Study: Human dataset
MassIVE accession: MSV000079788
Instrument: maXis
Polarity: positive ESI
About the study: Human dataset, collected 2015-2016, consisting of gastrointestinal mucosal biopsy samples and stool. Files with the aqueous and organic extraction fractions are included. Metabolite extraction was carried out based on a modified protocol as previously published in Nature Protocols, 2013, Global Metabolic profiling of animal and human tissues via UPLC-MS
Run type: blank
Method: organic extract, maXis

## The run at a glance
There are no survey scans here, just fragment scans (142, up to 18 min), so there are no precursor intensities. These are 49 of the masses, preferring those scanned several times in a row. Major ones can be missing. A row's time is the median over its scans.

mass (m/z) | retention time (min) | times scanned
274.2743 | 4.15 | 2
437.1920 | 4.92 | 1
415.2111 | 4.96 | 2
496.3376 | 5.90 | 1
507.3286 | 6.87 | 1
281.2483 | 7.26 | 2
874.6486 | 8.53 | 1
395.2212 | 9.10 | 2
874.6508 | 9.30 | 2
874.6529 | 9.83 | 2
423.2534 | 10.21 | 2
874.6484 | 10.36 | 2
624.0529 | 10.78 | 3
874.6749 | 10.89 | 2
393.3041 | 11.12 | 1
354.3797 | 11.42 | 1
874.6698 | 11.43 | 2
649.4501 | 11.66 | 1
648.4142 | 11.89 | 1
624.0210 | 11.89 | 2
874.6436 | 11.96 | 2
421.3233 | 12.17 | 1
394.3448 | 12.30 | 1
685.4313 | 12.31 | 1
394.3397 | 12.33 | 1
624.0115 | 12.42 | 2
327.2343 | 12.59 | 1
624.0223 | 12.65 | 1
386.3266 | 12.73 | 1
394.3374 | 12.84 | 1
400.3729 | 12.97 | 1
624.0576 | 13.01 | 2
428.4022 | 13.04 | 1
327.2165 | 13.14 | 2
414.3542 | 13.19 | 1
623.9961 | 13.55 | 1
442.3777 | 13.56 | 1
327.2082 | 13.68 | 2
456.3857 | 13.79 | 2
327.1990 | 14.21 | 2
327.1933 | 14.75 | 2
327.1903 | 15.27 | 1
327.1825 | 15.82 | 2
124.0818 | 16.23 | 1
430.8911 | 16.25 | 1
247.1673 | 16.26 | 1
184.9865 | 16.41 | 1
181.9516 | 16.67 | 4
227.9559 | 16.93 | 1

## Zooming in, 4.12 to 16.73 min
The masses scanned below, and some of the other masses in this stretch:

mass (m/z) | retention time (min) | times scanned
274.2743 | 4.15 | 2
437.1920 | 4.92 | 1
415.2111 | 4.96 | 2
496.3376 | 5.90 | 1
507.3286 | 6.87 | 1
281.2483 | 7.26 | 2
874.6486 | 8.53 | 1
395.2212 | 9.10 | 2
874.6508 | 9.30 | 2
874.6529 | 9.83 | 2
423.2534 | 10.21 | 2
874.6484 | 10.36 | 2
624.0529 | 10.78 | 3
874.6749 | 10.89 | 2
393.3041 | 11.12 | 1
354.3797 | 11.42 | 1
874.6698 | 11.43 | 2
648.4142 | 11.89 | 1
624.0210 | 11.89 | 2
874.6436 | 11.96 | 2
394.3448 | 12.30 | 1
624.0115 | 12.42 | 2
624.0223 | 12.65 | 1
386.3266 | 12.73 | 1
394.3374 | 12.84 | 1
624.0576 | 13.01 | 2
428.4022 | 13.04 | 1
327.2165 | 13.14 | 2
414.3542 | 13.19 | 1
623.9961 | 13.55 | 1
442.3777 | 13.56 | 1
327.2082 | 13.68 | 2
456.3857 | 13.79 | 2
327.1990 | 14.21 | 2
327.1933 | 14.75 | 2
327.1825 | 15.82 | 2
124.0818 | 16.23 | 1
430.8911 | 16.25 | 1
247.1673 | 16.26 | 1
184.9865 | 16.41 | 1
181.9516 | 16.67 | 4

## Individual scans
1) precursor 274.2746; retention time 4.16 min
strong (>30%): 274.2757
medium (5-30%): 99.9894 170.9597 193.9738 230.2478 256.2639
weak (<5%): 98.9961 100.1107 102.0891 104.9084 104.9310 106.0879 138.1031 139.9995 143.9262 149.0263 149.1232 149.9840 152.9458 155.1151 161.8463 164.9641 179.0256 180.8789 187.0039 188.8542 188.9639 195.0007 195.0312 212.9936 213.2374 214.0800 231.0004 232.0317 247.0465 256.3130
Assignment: Losses from the precursor: H2O to 256.2639. Best ion formula, uncertain: C16H36NO2+.

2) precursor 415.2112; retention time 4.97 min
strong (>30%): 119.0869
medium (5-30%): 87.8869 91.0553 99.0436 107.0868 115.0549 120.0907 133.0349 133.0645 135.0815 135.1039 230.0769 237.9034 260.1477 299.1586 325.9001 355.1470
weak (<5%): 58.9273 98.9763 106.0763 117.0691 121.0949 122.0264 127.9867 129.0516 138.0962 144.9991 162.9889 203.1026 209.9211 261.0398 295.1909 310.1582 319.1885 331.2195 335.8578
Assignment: The ion is C24H31O6+. A better scan would help confirm this.

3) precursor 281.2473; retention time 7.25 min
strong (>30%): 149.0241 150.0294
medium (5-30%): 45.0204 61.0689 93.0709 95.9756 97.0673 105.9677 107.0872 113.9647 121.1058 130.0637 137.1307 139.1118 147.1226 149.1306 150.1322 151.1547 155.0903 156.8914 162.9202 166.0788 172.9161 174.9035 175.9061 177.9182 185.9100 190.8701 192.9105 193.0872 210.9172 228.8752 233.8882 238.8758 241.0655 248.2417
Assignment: Best ion formula, uncertain: C18H33O2+. Much of the strong signal is not assigned to this ion.

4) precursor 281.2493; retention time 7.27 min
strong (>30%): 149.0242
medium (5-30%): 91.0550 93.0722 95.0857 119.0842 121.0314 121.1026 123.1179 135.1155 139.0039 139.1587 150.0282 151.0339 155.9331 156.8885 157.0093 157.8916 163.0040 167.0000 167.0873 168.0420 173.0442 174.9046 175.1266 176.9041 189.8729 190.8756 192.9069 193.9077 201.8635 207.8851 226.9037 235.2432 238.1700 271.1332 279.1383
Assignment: Best ion formula, uncertain: C18H33O2+. A better scan would help confirm this. Much of the strong signal is not assigned to this ion.

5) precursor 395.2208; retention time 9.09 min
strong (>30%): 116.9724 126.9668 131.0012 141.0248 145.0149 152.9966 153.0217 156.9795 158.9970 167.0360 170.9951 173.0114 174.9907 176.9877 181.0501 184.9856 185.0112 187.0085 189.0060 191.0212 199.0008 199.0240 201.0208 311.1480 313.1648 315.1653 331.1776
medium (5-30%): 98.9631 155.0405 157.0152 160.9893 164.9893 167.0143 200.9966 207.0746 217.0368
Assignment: Likely metal adduct ion. A better scan would help confirm this.

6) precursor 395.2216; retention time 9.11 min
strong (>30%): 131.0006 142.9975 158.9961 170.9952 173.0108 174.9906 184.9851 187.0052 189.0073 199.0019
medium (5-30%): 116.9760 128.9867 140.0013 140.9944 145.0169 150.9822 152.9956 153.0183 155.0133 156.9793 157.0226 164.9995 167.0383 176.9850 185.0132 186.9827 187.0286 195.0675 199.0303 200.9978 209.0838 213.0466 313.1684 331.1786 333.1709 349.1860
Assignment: Likely metal adduct ion. A better scan would help confirm this.

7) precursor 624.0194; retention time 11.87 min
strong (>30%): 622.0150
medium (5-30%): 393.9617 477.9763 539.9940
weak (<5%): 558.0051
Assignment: Likely inorganic or metal-containing ion.

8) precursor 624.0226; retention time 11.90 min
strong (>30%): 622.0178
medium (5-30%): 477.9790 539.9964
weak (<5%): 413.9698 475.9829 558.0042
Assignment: Likely inorganic or metal-containing ion. A better scan would help confirm this.

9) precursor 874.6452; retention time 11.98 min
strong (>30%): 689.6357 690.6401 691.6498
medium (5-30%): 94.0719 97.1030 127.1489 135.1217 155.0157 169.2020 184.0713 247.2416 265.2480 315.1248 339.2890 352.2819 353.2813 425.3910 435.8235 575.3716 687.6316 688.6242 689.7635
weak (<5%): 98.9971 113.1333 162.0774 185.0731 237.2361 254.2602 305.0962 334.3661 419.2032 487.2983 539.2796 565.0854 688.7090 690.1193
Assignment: Fragments: 690.6401 C44H84NO4+, 352.2819 C21H38NO3+, 184.0713 C5H15NO4P+. Probably PS 42:1, C48H92NO10P, as [M+H]+.

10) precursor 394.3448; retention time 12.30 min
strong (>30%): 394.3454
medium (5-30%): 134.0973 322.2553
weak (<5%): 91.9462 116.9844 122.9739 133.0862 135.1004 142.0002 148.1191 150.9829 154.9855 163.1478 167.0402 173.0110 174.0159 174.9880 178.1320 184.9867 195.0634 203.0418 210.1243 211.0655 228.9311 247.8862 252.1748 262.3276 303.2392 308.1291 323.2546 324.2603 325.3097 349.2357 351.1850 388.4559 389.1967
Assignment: Fragment formulas: 252.1748 C18H22N+, 163.1478 C12H19+, 134.0973 C9H12N+. [M+H]+ of C28H43N; best candidate, uncertain: DODPA, CC(C)(C)CC(C)(C)c1ccc(Nc2ccc(C(C)(C)CC(C)(C)C)cc2)cc1. Class: Benzene and substituted derivatives.
Chance of each structure for C28H43N [M+H]+:
  DODPA, CC(C)(C)CC(C)(C)c1ccc(Nc2ccc(C(C)(C)CC(C)(C)C)cc2)cc1 0.52
  CCC(C)CC(C)(C)c1ccc(Nc2ccc(C(C)(C)CC(C)(C)C)cc2)cc1 0.06
  not listed 0.42

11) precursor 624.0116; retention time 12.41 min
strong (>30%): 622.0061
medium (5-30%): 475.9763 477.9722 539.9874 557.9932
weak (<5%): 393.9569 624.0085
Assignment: Likely inorganic or metal-containing ion.

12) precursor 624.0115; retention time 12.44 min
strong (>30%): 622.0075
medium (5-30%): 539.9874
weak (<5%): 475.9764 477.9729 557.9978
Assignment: Likely inorganic or metal-containing ion.

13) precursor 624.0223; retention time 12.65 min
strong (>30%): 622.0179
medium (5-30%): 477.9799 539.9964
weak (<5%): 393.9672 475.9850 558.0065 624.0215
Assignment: Likely inorganic or metal-containing ion. A better scan would help confirm this.

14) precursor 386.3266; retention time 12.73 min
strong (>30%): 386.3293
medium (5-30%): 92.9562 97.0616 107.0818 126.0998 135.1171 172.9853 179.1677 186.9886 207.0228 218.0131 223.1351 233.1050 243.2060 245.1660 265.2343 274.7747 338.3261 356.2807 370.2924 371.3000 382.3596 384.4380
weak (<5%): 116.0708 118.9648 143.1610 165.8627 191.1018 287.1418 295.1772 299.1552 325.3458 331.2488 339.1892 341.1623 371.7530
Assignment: No formula scored well. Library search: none.

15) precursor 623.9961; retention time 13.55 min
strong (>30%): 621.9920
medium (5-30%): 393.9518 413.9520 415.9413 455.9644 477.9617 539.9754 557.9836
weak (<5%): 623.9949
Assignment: Likely inorganic or metal-containing ion.

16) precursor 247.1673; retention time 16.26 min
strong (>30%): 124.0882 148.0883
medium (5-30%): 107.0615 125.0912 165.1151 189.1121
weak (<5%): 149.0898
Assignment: Best ion formula, uncertain: C16H23O2+. A better scan would help confirm this.

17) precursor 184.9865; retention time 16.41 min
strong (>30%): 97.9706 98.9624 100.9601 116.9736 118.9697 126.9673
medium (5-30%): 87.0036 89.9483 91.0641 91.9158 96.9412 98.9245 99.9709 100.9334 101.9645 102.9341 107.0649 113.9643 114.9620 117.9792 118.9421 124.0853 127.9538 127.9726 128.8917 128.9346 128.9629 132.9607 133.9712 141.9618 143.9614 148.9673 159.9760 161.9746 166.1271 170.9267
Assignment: Likely inorganic or metal-containing ion. A better scan would help confirm this.

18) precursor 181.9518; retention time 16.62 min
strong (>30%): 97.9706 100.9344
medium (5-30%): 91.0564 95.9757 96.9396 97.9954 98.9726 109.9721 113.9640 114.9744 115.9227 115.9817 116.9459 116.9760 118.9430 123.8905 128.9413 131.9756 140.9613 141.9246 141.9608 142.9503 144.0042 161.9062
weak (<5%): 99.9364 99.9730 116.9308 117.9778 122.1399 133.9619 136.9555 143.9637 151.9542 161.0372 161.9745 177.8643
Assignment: Likely inorganic or metal-containing ion.

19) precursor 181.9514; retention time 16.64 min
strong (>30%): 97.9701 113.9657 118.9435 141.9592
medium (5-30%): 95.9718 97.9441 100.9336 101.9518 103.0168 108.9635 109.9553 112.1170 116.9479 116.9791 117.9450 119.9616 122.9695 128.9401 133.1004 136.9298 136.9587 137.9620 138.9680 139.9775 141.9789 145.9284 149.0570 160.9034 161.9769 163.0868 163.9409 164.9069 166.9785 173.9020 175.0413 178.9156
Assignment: Likely inorganic or metal-containing ion. A better scan would help confirm this.

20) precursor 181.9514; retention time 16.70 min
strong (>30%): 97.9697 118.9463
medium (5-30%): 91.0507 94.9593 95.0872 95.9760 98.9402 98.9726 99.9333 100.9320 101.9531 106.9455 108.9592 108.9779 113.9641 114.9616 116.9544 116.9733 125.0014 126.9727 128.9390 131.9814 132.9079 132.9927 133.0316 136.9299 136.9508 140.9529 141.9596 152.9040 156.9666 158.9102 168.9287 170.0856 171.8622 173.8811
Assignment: Likely inorganic or metal-containing ion. A better scan would help confirm this.

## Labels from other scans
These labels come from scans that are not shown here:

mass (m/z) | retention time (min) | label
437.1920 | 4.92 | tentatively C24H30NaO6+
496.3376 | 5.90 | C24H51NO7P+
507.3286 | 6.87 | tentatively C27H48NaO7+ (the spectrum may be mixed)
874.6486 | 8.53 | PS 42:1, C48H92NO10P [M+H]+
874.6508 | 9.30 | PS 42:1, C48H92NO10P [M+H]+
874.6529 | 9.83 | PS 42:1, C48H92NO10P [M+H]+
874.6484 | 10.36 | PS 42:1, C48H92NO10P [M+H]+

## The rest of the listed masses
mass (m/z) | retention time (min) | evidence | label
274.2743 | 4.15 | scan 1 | tentatively C16H36NO2+
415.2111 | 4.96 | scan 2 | probably C24H31O6+
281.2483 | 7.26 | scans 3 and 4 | tentatively C18H33O2+ (the spectrum may be mixed)
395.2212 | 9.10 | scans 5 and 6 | probably a metal adduct ion
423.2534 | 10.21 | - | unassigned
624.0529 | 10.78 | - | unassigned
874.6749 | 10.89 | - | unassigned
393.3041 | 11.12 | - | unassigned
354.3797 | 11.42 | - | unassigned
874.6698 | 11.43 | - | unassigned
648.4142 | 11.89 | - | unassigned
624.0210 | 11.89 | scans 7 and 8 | probably an inorganic or metal-containing ion
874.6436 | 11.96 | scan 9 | likely PS 42:1, C48H92NO10P [M+H]+
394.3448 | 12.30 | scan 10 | tentatively DODPA, C28H43N [M+H]+, usually a lab contaminant
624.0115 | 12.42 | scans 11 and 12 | probably an inorganic or metal-containing ion
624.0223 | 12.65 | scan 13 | probably an inorganic or metal-containing ion
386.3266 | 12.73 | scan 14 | unassigned
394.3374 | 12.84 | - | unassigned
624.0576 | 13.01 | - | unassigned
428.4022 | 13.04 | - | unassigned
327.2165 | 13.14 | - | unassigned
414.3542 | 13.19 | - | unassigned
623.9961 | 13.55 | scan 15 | probably an inorganic or metal-containing ion
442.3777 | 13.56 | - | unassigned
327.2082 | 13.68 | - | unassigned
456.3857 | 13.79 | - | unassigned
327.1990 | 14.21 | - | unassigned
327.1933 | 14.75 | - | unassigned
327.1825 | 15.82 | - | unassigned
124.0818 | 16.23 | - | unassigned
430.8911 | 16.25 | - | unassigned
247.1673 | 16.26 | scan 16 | tentatively C16H23O2+
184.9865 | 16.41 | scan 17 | probably an inorganic or metal-containing ion
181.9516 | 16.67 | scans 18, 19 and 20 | probably an inorganic or metal-containing ion